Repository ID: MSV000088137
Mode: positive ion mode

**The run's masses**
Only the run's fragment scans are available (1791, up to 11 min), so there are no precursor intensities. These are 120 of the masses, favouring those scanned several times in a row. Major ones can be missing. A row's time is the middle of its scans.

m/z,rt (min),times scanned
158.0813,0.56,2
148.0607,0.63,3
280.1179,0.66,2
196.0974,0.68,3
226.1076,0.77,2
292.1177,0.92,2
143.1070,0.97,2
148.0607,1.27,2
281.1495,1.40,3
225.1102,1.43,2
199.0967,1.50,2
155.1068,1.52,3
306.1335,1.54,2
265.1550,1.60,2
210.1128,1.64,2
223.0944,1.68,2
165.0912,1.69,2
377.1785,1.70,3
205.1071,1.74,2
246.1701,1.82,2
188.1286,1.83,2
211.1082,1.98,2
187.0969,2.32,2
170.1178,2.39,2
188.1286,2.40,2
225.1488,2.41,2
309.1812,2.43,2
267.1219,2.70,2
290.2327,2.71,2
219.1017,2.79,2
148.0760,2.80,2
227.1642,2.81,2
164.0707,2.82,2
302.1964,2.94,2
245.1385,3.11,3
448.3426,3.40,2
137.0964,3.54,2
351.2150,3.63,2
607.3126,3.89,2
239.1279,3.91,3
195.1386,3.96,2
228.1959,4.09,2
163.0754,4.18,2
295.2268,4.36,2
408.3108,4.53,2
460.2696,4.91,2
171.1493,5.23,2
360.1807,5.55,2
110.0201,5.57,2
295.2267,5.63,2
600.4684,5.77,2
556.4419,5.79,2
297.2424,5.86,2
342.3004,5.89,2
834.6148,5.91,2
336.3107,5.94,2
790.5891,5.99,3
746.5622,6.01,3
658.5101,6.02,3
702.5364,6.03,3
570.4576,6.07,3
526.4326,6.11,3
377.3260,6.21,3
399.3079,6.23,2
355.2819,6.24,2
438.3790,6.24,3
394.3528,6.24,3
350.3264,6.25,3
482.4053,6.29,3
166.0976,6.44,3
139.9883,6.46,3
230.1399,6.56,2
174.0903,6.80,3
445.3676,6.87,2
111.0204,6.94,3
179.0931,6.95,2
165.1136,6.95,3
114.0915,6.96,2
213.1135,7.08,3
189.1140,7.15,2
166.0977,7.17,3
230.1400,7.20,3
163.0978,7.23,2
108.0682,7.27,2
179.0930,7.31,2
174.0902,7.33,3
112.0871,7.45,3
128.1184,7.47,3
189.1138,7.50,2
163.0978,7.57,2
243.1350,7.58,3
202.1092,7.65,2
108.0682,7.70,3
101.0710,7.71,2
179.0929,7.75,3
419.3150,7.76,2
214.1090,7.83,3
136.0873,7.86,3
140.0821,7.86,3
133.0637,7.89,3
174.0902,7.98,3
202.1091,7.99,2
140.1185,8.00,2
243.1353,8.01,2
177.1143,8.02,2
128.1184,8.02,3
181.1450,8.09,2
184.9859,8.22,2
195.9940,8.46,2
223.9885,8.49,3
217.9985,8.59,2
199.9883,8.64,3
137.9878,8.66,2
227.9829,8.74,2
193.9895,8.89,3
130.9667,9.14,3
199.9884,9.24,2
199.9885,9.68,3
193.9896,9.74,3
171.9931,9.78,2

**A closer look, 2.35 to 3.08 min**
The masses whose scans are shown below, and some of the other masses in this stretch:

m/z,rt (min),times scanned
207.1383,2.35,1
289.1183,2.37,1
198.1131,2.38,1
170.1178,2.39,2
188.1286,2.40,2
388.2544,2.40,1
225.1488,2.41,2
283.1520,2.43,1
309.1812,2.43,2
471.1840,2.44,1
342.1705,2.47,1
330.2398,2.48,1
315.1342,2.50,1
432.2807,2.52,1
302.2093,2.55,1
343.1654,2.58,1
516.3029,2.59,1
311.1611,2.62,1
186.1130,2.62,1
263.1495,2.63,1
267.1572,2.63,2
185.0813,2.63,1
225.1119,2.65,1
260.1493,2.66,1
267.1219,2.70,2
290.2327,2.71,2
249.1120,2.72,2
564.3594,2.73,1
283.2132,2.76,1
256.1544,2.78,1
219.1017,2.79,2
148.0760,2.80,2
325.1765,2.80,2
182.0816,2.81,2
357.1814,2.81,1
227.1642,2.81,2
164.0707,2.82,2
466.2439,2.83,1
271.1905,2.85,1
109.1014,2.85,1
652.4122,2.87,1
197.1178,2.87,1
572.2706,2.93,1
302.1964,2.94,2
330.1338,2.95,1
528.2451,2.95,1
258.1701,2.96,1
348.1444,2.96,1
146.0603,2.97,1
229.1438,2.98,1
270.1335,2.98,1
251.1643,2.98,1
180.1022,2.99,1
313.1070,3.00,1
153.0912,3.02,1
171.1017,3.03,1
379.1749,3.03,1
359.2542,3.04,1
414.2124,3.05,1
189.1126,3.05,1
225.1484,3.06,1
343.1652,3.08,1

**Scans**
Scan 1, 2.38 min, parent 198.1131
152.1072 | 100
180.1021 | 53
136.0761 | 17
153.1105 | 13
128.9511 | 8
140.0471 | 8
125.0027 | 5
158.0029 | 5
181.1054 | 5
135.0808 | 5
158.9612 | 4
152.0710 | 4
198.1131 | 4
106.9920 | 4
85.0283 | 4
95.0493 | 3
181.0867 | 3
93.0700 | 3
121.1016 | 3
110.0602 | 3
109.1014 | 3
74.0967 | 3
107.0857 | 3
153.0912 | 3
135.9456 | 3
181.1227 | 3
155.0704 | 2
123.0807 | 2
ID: Ion formula C10H16NO3+; adduct and structure open. (p = 0.99).
Assigned peaks: 135.0808 C9H11O+ loss of CH5NO2 | 136.0761 C8H10NO+ loss of C2H6O2 | 152.0710 C8H10NO2+ loss of C2H6O | 152.1072 C9H14NO+ loss of CH2O2 | 180.1021 C10H14NO2+ loss of H2O | 198.1131 C10H16NO3+ (precursor)

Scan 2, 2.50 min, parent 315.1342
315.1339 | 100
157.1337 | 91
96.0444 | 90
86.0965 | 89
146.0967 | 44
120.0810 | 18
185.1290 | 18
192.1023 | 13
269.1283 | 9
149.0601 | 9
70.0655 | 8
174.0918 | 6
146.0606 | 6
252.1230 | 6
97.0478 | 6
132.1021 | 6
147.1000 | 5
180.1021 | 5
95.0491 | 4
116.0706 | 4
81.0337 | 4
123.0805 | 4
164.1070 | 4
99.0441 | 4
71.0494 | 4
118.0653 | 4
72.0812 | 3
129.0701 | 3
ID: Ion formula C17H19N2O4+; adduct and structure open. (p = 0.94). Class: Carboxylic acids and derivatives.
Assigned peaks: 70.0655 C4H8N+ | 81.0337 C5H5O+ | 86.0965 C5H12N+ | 95.0491 C6H7O+ | 96.0444 C5H6NO+ | 99.0441 C5H7O2+ | 116.0706 C5H10NO2+ loss of C12H9NO2 | 120.0810 C8H10N+ loss of C9H9NO4 | 123.0805 C8H11O+ loss of C9H8N2O3 | 146.0606 C9H8NO+ loss of C8H11NO3 | 146.0967 C10H12N+ loss of C7H7NO4 | 149.0601 C9H9O2+ loss of C8H10N2O2 | 164.1070 C10H14NO+ loss of C7H5NO3 | 174.0918 C11H12NO+ loss of C6H7NO3 | 180.1021 C10H14NO2+ loss of C7H5NO2 | 192.1023 C11H14NO2+ loss of C6H5NO2 | 269.1283 C16H17N2O2+ loss of CH2O2 | 315.1339 C17H19N2O4+ (precursor)

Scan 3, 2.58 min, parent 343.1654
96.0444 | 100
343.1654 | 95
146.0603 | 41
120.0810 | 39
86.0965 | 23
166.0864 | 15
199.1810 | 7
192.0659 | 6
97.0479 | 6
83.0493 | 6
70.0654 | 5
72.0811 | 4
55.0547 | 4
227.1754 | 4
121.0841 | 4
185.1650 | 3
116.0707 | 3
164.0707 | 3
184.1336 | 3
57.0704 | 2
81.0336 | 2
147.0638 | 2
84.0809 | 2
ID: Ion C19H23N2O4+, likely [M+H]+ of C19H22N2O4; structure open. (p = 0.86). Class: Carboxylic acids and derivatives.
Assigned peaks: 55.0547 C4H7+ | 70.0654 C4H8N+ | 72.0811 C4H10N+ | 83.0493 C5H7O+ | 86.0965 C5H12N+ | 96.0444 C5H6NO+ | 120.0810 C8H10N+ | 146.0603 C9H8NO+ loss of C10H15NO3 | 166.0864 C9H12NO2+ loss of C10H11NO2 | 192.0659 C10H10NO3+ loss of C9H13NO | 343.1654 C19H23N2O4+ (precursor)

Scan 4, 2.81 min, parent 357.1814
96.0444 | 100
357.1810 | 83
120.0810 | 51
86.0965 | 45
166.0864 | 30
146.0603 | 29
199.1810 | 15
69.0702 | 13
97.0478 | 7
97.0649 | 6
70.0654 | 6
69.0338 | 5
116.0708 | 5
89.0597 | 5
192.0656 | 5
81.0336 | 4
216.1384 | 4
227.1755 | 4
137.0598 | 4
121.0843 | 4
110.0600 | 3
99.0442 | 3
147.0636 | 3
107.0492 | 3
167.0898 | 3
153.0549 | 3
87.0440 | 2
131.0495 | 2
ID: Ion formula probably C20H25N2O4+. This ion alone may not settle the call. (p = 0.54).
Assigned peaks: 69.0338 C4H5O+ | 69.0702 C5H9+ | 70.0654 C4H8N+ | 81.0336 C5H5O+ | 86.0965 C5H12N+ | 96.0444 C5H6NO+ | 97.0649 C6H9O+ | 116.0708 C5H10NO2+ | 120.0810 C8H10N+ | 146.0603 C9H8NO+ | 166.0864 C9H12NO2+ loss of C11H13NO2 | 192.0656 C10H10NO3+ loss of C10H15NO | 216.1384 C14H18NO+ loss of C6H7NO3 | 357.1810 C20H25N2O4+ (precursor)

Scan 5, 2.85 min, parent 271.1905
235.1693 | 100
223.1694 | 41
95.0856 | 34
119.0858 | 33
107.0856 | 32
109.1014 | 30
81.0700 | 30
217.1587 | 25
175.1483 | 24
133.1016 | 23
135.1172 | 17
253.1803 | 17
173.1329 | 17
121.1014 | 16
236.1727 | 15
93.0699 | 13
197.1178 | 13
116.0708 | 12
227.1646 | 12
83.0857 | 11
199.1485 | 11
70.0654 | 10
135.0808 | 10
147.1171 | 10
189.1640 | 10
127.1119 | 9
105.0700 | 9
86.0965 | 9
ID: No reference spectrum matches. No confident formula. Neutral losses: H2O to 253.1803, 2 H2O to 235.1693, 3 H2O to 217.1587. Low-mass fragments fit 135.1172 C10H15+, 127.1119 C8H15O+, 121.1014 C9H13+, 109.1014 C8H13+, 107.0856 C8H11+, 95.0856 C7H11+, 93.0699 C7H9+, 86.0965 C5H12N+, 83.0857 C6H11+, 81.0700 C6H9+, 70.0654 C4H8N+.

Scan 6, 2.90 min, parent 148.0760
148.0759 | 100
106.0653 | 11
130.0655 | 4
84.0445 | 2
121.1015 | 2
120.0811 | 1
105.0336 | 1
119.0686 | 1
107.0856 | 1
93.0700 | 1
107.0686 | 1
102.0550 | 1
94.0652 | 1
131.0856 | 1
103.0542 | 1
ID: Ion formula C9H10NO+; adduct and structure open. (p = 1.00).
Assigned peaks: 84.0445 C4H6NO+ loss of C5H4 | 93.0700 C7H9+ loss of C2HNO | 94.0652 C6H8N+ loss of C3H2O | 103.0542 C8H7+ loss of CH3NO | 105.0336 C7H5O+ loss of C2H5N | 106.0653 C7H8N+ loss of C2H2O | 120.0811 C8H10N+ loss of CO | 130.0655 C9H8N+ loss of H2O | 148.0759 C9H10NO+ (precursor)

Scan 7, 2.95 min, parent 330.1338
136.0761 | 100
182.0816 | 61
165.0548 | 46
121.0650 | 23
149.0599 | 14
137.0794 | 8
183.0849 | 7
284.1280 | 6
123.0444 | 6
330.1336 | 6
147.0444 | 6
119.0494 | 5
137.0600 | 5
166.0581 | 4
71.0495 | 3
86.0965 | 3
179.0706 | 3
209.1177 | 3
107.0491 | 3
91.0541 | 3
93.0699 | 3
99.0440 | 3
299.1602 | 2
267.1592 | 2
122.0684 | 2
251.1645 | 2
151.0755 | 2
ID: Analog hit: a known compound | O=C(CCc1ccccc1)NC(Cc1ccc(O)cc1)C(=O)O | [M+H]+ | delta +15.9949 | +O. So [M+H]+ of C18H19NO5. Likely change: an extra oxygen (hydroxylated or oxidized form). Treat the relationship as a lead only.
Assigned peaks: 91.0541 C7H7+ | 107.0491 C7H7O+ | 119.0494 C8H7O+ | 121.0650 C8H9O+ | 123.0444 C7H7O2+ | 136.0761 C8H10NO+ loss of C10H10O4 | 147.0444 C9H7O2+ loss of C9H13NO3 | 149.0599 C9H9O2+ loss of C9H11NO3 | 165.0548 C9H9O3+ loss of C9H11NO2 | 182.0816 C9H12NO3+ loss of C9H8O2 | 284.1280 C17H18NO3+ loss of CH2O2 | 330.1336 C18H20NO5+ (precursor)

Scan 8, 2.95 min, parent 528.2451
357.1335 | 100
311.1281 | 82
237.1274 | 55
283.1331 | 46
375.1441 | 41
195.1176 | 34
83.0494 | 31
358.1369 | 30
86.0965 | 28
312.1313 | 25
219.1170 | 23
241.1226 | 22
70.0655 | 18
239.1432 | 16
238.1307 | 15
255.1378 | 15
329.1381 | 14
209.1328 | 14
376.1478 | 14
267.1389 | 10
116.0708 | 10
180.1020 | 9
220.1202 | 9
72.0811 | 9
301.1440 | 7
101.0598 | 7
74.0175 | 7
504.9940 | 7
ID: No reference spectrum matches. No confident formula. Low-mass fragments fit 116.0708 C5H10NO2+, 101.0598 C5H9O2+, 86.0965 C5H12N+, 83.0494 C5H7O+, 72.0811 C4H10N+, 70.0655 C4H8N+.

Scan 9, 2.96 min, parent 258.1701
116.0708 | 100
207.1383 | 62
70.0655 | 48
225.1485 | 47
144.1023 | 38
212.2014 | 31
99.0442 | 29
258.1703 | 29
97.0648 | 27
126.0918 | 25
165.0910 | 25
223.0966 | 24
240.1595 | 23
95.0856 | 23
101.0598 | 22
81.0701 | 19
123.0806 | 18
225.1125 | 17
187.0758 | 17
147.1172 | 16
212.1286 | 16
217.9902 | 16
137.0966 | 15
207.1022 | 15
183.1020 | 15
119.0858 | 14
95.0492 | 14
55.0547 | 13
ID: Ion formula C13H24NO4+; adduct and structure open. (p = 0.99).
Assigned peaks: 55.0547 C4H7+ | 70.0655 C4H8N+ loss of C9H16O4 | 81.0701 C6H9+ loss of C7H15NO4 | 95.0492 C6H7O+ loss of C7H17NO3 | 95.0856 C7H11+ loss of C6H13NO4 | 97.0648 C6H9O+ loss of C7H15NO3 | 99.0442 C5H7O2+ loss of C8H17NO2 | 101.0598 C5H9O2+ loss of C8H15NO2 | 116.0708 C5H10NO2+ loss of C8H14O2 | 119.0858 C9H11+ | 123.0806 C8H11O+ loss of C5H13NO3 | 126.0918 C7H12NO+ loss of C6H12O3 | 137.0966 C9H13O+ loss of C4H11NO3 | 144.1023 C7H14NO2+ loss of C6H10O2 | 147.1172 C11H15+ | 165.0910 C10H13O2+ | 183.1020 C10H15O3+ loss of C3H9NO | 212.1286 C11H18NO3+ loss of C2H6O | 240.1595 C13H22NO3+ loss of H2O | 258.1703 C13H24NO4+ (precursor)

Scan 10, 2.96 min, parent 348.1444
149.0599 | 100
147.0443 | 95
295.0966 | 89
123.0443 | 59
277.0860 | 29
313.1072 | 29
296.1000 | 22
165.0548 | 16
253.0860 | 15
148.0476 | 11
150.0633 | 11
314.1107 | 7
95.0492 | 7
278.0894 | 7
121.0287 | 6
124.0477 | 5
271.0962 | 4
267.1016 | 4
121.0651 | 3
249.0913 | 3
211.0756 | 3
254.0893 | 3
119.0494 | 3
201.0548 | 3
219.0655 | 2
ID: Ion C18H22NO6+, likely [M+NH4]+ of C18H18O6; structure open. (p = 0.99).
Assigned peaks: 95.0492 C6H7O+ | 121.0287 C7H5O2+ | 123.0443 C7H7O2+ | 147.0443 C9H7O2+ | 149.0599 C9H9O2+ loss of C9H13NO4 | 165.0548 C9H9O3+ loss of C9H13NO3 | 253.0860 C16H13O3+ | 267.1016 C17H15O3+ | 271.0962 C16H15O4+ loss of C2H7NO2 | 277.0860 C18H13O3+ | 295.0966 C18H15O4+ loss of 2 H2O + NH3 | 313.1072 C18H17O5+ loss of H2O + NH3
Possible structures for C18H18O6 [M+NH4]+ (probability): O=C(O)CC(c1cccc(O)c1)C(CC(=O)O)c1cccc(O)c1 (in silico) (12%) | O=C(O)CCc1ccc(Oc2cc(CCC(=O)O)ccc2O)cc1 (4%) | something else (84%)

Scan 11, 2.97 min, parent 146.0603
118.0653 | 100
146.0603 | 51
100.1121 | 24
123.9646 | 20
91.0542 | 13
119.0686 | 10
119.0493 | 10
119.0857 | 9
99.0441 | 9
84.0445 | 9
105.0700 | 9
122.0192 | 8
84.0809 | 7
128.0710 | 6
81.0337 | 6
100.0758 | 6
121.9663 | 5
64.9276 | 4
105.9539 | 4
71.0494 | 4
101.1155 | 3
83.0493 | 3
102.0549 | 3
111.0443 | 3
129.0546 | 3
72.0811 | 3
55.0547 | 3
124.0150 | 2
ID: Ion formula C9H8NO+; adduct and structure open. (p = 1.00). Class: Indoles and derivatives.
Assigned peaks: 81.0337 C5H5O+ loss of C4H3N | 91.0542 C7H7+ loss of C2HNO | 118.0653 C8H8N+ loss of CO | 119.0493 C8H7O+ loss of HCN | 146.0603 C9H8NO+ (precursor)

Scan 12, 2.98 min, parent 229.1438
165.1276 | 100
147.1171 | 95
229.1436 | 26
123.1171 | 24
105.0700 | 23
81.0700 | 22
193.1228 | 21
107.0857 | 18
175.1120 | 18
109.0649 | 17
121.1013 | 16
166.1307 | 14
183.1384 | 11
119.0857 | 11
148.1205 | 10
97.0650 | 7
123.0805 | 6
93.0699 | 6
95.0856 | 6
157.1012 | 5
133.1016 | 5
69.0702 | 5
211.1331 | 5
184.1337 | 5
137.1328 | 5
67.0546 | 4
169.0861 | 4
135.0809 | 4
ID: [M+H]+ of C12H20O4. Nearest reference: FA 12:2;O2; the fit is partial. Compound class: fatty acid.
Assigned peaks: 67.0546 C5H7+ loss of C7H14O4 | 69.0702 C5H9+ loss of C7H12O4 | 81.0700 C6H9+ loss of C6H12O4 | 93.0699 C7H9+ loss of C5H12O4 | 95.0856 C7H11+ loss of C5H10O4 | 97.0650 C6H9O+ loss of C6H12O3 | 105.0700 C8H9+ | 107.0857 C8H11+ loss of C4H10O4 | 109.0649 C7H9O+ loss of C5H12O3 | 119.0857 C9H11+ | 121.1013 C9H13+ loss of C3H8O4 | 123.0805 C8H11O+ loss of C4H10O3 | 123.1171 C9H15+ loss of C3H6O4 | 133.1016 C10H13+ | 137.1328 C10H17+ loss of C2H4O4 | 147.1171 C11H15+ | 157.1012 C12H13+ | 165.1276 C11H17O+ loss of CH2O2 + H2O | 175.1120 C12H15O+ loss of 3 H2O | 183.1384 C11H19O2+ loss of CH2O2 | 193.1228 C12H17O2+ loss of 2 H2O | 229.1436 C12H21O4+ (precursor)

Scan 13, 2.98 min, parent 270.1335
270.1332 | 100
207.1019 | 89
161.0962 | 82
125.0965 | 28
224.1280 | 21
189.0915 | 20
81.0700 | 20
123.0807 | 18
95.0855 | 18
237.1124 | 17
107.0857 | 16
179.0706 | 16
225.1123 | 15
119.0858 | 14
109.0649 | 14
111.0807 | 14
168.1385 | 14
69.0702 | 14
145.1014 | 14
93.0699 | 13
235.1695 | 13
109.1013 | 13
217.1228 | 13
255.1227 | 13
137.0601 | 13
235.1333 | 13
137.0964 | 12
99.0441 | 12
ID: Ion formula probably C13H20NO5+. (p = 0.81).
Assigned peaks: 69.0702 C5H9+ | 81.0700 C6H9+ loss of C7H11NO5 | 93.0699 C7H9+ loss of C6H11NO5 | 95.0855 C7H11+ loss of C6H9NO5 | 99.0441 C5H7O2+ loss of C8H13NO3 | 107.0857 C8H11+ loss of C5H9NO5 | 109.0649 C7H9O+ loss of C6H11NO4 | 109.1013 C8H13+ loss of C5H7NO5 | 111.0807 C7H11O+ loss of C6H9NO4 | 119.0858 C9H11+ loss of C4H9NO5 | 123.0807 C8H11O+ loss of C5H9NO4 | 125.0965 C8H13O+ loss of C5H7NO4 | 137.0601 C8H9O2+ loss of C5H11NO3 | 137.0964 C9H13O+ loss of C4H7NO4 | 145.1014 C11H13+ loss of C2H7NO5 | 161.0962 C11H13O+ loss of C2H7NO4 | 168.1385 C10H18NO+ loss of C3H2O4 | 179.0706 C10H11O3+ loss of C3H9NO2 | 189.0915 C12H13O2+ | 207.1019 C12H15O3+ loss of CH5NO2 | 224.1280 C12H18NO3+ loss of CH2O2 | 225.1123 C12H17O4+ loss of CH3NO | 270.1332 C13H20NO5+ (precursor)

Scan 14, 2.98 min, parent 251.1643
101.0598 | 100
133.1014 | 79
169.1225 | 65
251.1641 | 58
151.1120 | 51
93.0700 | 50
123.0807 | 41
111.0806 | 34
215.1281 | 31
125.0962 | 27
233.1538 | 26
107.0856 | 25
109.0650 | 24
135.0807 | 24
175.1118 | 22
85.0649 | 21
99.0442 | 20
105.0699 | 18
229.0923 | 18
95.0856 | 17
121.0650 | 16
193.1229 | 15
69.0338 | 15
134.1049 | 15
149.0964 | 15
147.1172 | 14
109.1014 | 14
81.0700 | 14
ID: Ion formula C15H23O3+; adduct and structure open. (p = 1.00).
Assigned peaks: 69.0338 C4H5O+ loss of C11H18O2 | 81.0700 C6H9+ loss of C9H14O3 | 85.0649 C5H9O+ loss of C10H14O2 | 93.0700 C7H9+ loss of C8H14O3 | 95.0856 C7H11+ loss of C8H12O3 | 99.0442 C5H7O2+ loss of C10H16O | 101.0598 C5H9O2+ loss of C10H14O | 105.0699 C8H9+ loss of C7H14O3 | 107.0856 C8H11+ loss of C7H12O3 | 109.0650 C7H9O+ loss of C8H14O2 | 109.1014 C8H13+ loss of C7H10O3 | 111.0806 C7H11O+ loss of C8H12O2 | 121.0650 C8H9O+ loss of C7H14O2 | 123.0807 C8H11O+ loss of C7H12O2 | 125.0962 C8H13O+ loss of C7H10O2 | 133.1014 C10H13+ loss of C5H10O3 | 135.0807 C9H11O+ loss of C6H12O2 | 147.1172 C11H15+ loss of C4H8O3 | 149.0964 C10H13O+ loss of C5H10O2 | 151.1120 C10H15O+ loss of C5H8O2 | 169.1225 C10H17O2+ loss of C5H6O | 175.1118 C12H15O+ loss of C3H8O2 | 193.1229 C12H17O2+ loss of C3H6O | 233.1538 C15H21O2+ loss of H2O | 251.1641 C15H23O3+ (precursor)

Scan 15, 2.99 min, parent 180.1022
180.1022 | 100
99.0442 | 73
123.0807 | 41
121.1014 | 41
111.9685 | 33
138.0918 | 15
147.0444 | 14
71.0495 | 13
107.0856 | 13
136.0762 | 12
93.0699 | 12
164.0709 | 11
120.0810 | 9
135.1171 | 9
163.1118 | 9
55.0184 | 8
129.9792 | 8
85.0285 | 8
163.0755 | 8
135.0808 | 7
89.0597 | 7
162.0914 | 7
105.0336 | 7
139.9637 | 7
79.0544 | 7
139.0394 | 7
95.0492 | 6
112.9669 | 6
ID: Ion formula C10H14NO2+; adduct and structure open. (p = 0.98).
Assigned peaks: 55.0184 C3H3O+ loss of C7H11NO | 71.0495 C4H7O+ loss of C6H7NO | 79.0544 C6H7+ loss of C4H7NO2 | 85.0285 C4H5O2+ loss of C6H9N | 93.0699 C7H9+ loss of C3H5NO2 | 95.0492 C6H7O+ loss of C4H7NO | 99.0442 C5H7O2+ loss of C5H7N | 105.0336 C7H5O+ loss of C3H9NO | 107.0856 C8H11+ loss of C2H3NO2 | 120.0810 C8H10N+ loss of C2H4O2 | 121.1014 C9H13+ loss of CHNO2 | 123.0807 C8H11O+ loss of C2H3NO | 135.0808 C9H11O+ loss of CH3NO | 136.0762 C8H10NO+ loss of C2H4O | 138.0918 C8H12NO+ loss of C2H2O | 162.0914 C10H12NO+ loss of H2O | 163.0755 C10H11O2+ loss of NH3 | 164.0709 C9H10NO2+ loss of CH4 | 180.1022 C10H14NO2+ (precursor)

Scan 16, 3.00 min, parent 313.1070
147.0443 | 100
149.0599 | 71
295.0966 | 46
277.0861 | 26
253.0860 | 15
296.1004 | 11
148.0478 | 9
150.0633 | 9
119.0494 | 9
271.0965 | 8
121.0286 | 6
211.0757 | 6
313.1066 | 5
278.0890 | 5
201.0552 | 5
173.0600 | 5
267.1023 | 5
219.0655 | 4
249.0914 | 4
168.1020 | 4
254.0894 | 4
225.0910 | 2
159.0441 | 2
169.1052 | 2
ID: Comes out with scan 10, and the two masses fit one molecule, C18H18O6, as [M+NH4]+ there and [M+H-H2O]+ here. So this ion is probably C18H17O5+.
Assigned peaks: 119.0494 C8H7O+ loss of C10H10O4 | 121.0286 C7H5O2+ loss of C11H12O3 | 147.0443 C9H7O2+ loss of C9H10O3 | 149.0599 C9H9O2+ loss of C9H8O3 | 173.0600 C11H9O2+ loss of C7H8O3 | 201.0552 C12H9O3+ loss of C6H8O2 | 211.0757 C14H11O2+ loss of C4H6O3 | 219.0655 C12H11O4+ loss of C6H6O | 253.0860 C16H13O3+ loss of C2H4O2 | 267.1023 C17H15O3+ loss of CH2O2 | 271.0965 C16H15O4+ loss of C2H2O | 277.0861 C18H13O3+ loss of 2 H2O | 295.0966 C18H15O4+ loss of H2O | 313.1066 C18H17O5+ (precursor)

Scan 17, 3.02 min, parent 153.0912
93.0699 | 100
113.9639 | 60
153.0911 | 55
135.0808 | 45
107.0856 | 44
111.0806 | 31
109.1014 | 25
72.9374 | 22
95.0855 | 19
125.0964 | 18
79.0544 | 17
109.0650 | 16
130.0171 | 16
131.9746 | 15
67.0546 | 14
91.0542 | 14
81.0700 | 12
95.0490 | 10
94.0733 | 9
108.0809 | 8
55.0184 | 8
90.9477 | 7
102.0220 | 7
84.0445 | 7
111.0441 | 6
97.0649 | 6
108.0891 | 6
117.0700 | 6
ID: Ion formula C9H13O2+; adduct and structure open. (p = 0.99).
Assigned peaks: 55.0184 C3H3O+ loss of C6H10O | 67.0546 C5H7+ loss of C4H6O2 | 79.0544 C6H7+ loss of C3H6O2 | 81.0700 C6H9+ loss of C3H4O2 | 91.0542 C7H7+ loss of C2H6O2 | 93.0699 C7H9+ loss of C2H4O2 | 95.0490 C6H7O+ loss of C3H6O | 95.0855 C7H11+ loss of C2H2O2 | 97.0649 C6H9O+ loss of C3H4O | 107.0856 C8H11+ loss of CH2O2 | 109.0650 C7H9O+ loss of C2H4O | 109.1014 C8H13+ loss of CO2 | 111.0441 C6H7O2+ loss of C3H6 | 111.0806 C7H11O+ loss of C2H2O | 117.0700 C9H9+ loss of 2 H2O | 125.0964 C8H13O+ loss of CO | 135.0808 C9H11O+ loss of H2O | 153.0911 C9H13O2+ (precursor)

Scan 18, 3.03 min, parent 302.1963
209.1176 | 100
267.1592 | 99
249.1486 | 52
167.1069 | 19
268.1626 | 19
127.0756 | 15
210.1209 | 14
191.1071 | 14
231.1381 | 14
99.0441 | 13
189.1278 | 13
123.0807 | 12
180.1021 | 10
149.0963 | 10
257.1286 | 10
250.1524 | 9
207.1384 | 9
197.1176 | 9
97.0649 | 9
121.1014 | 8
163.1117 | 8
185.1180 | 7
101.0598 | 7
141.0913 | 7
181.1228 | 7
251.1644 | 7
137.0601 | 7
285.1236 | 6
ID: Ion C15H28NO5+, likely [M+NH4]+ of C15H24O5; structure open. (p = 0.98).
Assigned peaks: 97.0649 C6H9O+ | 99.0441 C5H7O2+ | 101.0598 C5H9O2+ | 121.1014 C9H13+ loss of C6H15NO5 | 123.0807 C8H11O+ loss of C7H17NO4 | 127.0756 C7H11O2+ loss of C8H17NO3 | 137.0601 C8H9O2+ | 141.0913 C8H13O2+ loss of C7H15NO3 | 149.0963 C10H13O+ | 163.1117 C11H15O+ | 167.1069 C10H15O2+ loss of C5H13NO3 | 181.1228 C11H17O2+ loss of C4H11NO3 | 185.1180 C10H17O3+ loss of C5H11NO2 | 189.1278 C13H17O+ | 191.1071 C12H15O2+ | 197.1176 C11H17O3+ loss of C4H11NO2 | 207.1384 C13H19O2+ | 209.1176 C12H17O3+ | 231.1381 C15H19O2+ | 249.1486 C15H21O3+ loss of 2 H2O + NH3 | 267.1592 C15H23O4+ loss of H2O + NH3

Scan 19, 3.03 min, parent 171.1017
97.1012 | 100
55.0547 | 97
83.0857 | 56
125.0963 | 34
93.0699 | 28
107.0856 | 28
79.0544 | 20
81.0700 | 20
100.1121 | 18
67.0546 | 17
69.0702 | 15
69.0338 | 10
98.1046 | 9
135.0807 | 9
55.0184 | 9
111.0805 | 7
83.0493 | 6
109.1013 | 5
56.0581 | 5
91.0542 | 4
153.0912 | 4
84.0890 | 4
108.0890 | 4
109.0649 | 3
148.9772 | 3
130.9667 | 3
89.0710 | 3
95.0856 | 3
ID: Ion formula C9H15O3+; adduct and structure open. (p = 1.00). Class: Lactones.
Assigned peaks: 55.0184 C3H3O+ loss of C6H12O2 | 55.0547 C4H7+ loss of C5H8O3 | 67.0546 C5H7+ loss of C4H8O3 | 69.0338 C4H5O+ loss of C5H10O2 | 69.0702 C5H9+ loss of C4H6O3 | 79.0544 C6H7+ loss of C3H8O3 | 81.0700 C6H9+ loss of C3H6O3 | 83.0493 C5H7O+ loss of C4H8O2 | 83.0857 C6H11+ loss of C3H4O3 | 91.0542 C7H7+ | 93.0699 C7H9+ loss of C2H6O3 | 97.1012 C7H13+ loss of C2H2O3 | 107.0856 C8H11+ loss of CH2O2 + H2O | 109.1013 C8H13+ loss of CH2O3 | 111.0805 C7H11O+ loss of C2H4O2 | 125.0963 C8H13O+ loss of CH2O2 | 135.0807 C9H11O+ loss of 2 H2O

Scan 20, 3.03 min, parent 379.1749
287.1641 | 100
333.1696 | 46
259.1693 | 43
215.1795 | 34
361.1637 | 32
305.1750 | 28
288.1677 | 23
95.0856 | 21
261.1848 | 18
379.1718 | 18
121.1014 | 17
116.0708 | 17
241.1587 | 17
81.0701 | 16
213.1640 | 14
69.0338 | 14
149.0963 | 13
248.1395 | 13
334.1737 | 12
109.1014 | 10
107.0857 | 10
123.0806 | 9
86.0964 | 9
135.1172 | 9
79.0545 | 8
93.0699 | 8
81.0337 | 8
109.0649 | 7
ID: Ion formula C20H27O7+; adduct and structure open. (p = 0.99).
Assigned peaks: 69.0338 C4H5O+ | 79.0545 C6H7+ | 81.0337 C5H5O+ | 81.0701 C6H9+ | 93.0699 C7H9+ | 95.0856 C7H11+ | 107.0857 C8H11+ | 109.0649 C7H9O+ | 109.1014 C8H13+ | 121.1014 C9H13+ | 123.0806 C8H11O+ | 135.1172 C10H15+ | 149.0963 C10H13O+ | 213.1640 C16H21+ loss of C4H6O7 | 215.1795 C16H23+ loss of C4H4O7 | 241.1587 C17H21O+ loss of C3H6O6 | 259.1693 C17H23O2+ loss of C3H4O5 | 261.1848 C17H25O2+ loss of C3H2O5 | 287.1641 C18H23O3+ loss of C2H4O4 | 305.1750 C18H25O4+ loss of C2H2O3 | 333.1696 C19H25O5+ loss of CH2O2 | 379.1718 C20H27O7+ (precursor)

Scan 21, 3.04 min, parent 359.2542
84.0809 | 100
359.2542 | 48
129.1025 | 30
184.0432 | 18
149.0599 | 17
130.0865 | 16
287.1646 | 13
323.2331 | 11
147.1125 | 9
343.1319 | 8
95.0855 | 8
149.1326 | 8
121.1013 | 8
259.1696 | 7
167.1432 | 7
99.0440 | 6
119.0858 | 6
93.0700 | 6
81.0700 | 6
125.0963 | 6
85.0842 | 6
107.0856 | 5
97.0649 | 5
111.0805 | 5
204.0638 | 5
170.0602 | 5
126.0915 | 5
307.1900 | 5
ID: Ion C18H35N2O5+, likely [M+H]+ of C18H34N2O5; structure open. (p = 0.97).
Assigned peaks: 81.0700 C6H9+ | 84.0809 C5H10N+ | 93.0700 C7H9+ | 95.0855 C7H11+ | 97.0649 C6H9O+ | 99.0440 C5H7O2+ | 107.0856 C8H11+ | 111.0805 C7H11O+ | 119.0858 C9H11+ | 121.1013 C9H13+ | 125.0963 C8H13O+ | 126.0915 C7H12NO+ | 129.1025 C6H13N2O+ | 130.0865 C6H12NO2+ | 147.1125 C6H15N2O2+ | 149.0599 C9H9O2+ | 149.1326 C11H17+ | 167.1432 C11H19O+ loss of C7H16N2O4 | 170.0602 C11H8NO+ | 259.1696 C17H23O2+ | 323.2331 C18H31N2O3+ loss of 2 H2O | 359.2542 C18H35N2O5+ (precursor)
Possible structures for C18H34N2O5 [M+H]+ (probability): NCCCCC(NC(=O)CCCCCCCCCCC(=O)O)C(=O)O (in silico) (13%) | NC(CCCCNC(=O)CCCCCCCCCCC(=O)O)C(=O)O (in silico) (7%) | something else (80%)

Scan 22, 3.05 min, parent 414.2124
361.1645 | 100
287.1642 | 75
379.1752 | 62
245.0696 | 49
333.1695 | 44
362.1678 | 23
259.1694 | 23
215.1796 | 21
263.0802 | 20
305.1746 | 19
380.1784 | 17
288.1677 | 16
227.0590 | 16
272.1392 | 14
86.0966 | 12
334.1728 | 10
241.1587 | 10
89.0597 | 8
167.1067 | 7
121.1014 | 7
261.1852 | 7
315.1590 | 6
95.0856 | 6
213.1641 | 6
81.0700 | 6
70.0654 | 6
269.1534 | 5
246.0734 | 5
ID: Ion C20H32NO8+, likely [M+NH4]+ of C20H28O8; structure open. (p = 0.96).
Assigned peaks: 81.0700 C6H9+ | 89.0597 C4H9O2+ | 95.0856 C7H11+ | 121.1014 C9H13+ | 167.1067 C10H15O2+ | 213.1641 C16H21+ | 215.1796 C16H23+ loss of C4H9NO8 | 227.0590 C13H9NO3+• | 241.1587 C17H21O+ | 259.1694 C17H23O2+ loss of C3H9NO6 | 261.1852 C17H25O2+ loss of C3H7NO6 | 269.1534 C18H21O2+ | 287.1642 C18H23O3+ | 305.1746 C18H25O4+ loss of C2H7NO4 | 315.1590 C19H23O4+ | 333.1695 C19H25O5+ | 361.1645 C20H25O6+ loss of 2 H2O + NH3 | 379.1752 C20H27O7+ loss of H2O + NH3

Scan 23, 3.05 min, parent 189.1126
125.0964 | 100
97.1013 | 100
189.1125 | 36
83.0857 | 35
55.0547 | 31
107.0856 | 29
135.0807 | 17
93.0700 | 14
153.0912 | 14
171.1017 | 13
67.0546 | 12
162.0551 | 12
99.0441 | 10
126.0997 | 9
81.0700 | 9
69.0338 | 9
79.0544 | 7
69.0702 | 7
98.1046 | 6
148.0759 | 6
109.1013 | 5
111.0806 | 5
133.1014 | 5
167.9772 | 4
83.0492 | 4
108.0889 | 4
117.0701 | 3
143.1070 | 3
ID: Ion formula C9H17O4+; adduct and structure open. (p = 1.00). Class: Fatty Acyls. May be an in-source fragment.
Assigned peaks: 55.0547 C4H7+ loss of C5H10O4 | 67.0546 C5H7+ loss of C4H10O4 | 69.0338 C4H5O+ loss of C5H12O3 | 69.0702 C5H9+ loss of C4H8O4 | 79.0544 C6H7+ | 81.0700 C6H9+ loss of C3H8O4 | 83.0857 C6H11+ loss of C3H6O4 | 93.0700 C7H9+ | 97.1013 C7H13+ loss of C2H4O4 | 99.0441 C5H7O2+ loss of C4H10O2 | 107.0856 C8H11+ | 109.1013 C8H13+ loss of CH4O4 | 111.0806 C7H11O+ loss of C2H6O3 | 125.0964 C8H13O+ loss of CH2O2 + H2O | 135.0807 C9H11O+ loss of 3 H2O | 153.0912 C9H13O2+ loss of 2 H2O | 171.1017 C9H15O3+ loss of H2O | 189.1125 C9H17O4+ (precursor)

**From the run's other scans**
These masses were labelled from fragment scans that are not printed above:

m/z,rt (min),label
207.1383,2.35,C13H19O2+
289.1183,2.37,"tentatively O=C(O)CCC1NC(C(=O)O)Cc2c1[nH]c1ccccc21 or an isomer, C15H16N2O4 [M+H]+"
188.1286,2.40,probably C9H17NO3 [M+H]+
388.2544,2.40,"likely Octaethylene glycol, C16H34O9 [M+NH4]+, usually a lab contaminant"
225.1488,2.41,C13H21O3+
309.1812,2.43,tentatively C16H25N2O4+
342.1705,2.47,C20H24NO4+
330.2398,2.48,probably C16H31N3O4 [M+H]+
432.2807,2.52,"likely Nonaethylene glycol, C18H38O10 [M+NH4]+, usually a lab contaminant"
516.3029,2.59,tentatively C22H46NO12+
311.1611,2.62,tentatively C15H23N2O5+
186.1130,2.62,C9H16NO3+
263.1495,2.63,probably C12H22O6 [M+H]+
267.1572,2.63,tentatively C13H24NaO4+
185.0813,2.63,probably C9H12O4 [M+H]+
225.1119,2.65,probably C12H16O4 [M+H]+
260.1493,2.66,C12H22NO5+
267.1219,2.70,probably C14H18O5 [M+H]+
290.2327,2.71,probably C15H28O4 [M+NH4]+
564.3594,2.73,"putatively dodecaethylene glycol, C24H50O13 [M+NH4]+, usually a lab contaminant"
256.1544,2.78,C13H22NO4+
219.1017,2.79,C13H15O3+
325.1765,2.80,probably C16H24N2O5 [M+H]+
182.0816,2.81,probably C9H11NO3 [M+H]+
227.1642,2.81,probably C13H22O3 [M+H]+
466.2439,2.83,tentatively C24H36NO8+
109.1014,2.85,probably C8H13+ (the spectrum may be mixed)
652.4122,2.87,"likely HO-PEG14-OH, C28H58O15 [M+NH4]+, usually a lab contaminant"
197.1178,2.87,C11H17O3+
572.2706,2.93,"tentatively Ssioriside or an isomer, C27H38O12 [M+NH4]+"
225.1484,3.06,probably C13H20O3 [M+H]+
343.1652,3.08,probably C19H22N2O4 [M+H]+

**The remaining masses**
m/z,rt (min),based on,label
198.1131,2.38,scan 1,C10H16NO3+
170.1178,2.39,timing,probably [M+H-H2O]+ of the molecule that gives 188.1286 (C9H17NO3)
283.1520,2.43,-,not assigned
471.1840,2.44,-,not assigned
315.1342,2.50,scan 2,C17H19N2O4+
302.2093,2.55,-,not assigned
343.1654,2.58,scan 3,probably C19H22N2O4 [M+H]+
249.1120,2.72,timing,probably [M+H-H2O]+ of the molecule that gives 267.1219 (C14H18O5)
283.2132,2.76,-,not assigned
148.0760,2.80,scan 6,C9H10NO+
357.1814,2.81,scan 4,tentatively C20H25N2O4+
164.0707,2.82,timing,probably [M+H-H2O]+ of the molecule that gives 182.0816 (C9H11NO3)
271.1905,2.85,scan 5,not assigned
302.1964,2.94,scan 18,probably C15H24O5 [M+NH4]+
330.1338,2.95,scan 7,probably C18H19NO5 [M+H]+
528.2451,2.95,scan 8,not assigned
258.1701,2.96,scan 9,C13H24NO4+
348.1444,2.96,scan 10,probably C18H18O6 [M+NH4]+
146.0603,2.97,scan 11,C9H8NO+
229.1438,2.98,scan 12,"tentatively FA 12:2;O2 or an isomer, C12H20O4 [M+H]+"
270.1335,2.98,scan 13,tentatively C13H20NO5+
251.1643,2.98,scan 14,C15H23O3+
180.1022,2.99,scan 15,C10H14NO2+
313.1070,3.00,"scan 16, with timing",probably [M+H-H2O]+ of the molecule that gives 348.1444 (C18H18O6)
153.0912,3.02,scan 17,C9H13O2+
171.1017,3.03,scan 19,C9H15O3+
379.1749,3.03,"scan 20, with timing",probably [M+H-H2O]+ of the molecule that gives 414.2124 (C20H28O8)
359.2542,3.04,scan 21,probably C18H34N2O5 [M+H]+
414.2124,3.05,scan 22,probably C20H28O8 [M+NH4]+
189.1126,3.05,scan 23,C9H17O4+

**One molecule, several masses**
- At 2.40 min, 2 masses probably come from one molecule, C9H17NO3: 188.1286 [M+H]+ and 170.1178 [M+H-H2O]+.
- At 2.70 min, 2 masses probably come from one molecule, C14H18O5: 267.1219 [M+H]+ and 249.1120 [M+H-H2O]+.
- At 2.81 min, 2 masses probably come from one molecule, C9H11NO3: 182.0816 [M+H]+ and 164.0707 [M+H-H2O]+.
- At 2.96 min, 2 masses probably come from one molecule, C18H18O6: 348.1444 [M+NH4]+ and 313.1070 [M+H-H2O]+.
- At 3.05 min, 2 masses probably come from one molecule, C20H28O8: 414.2124 [M+NH4]+ and 379.1749 [M+H-H2O]+.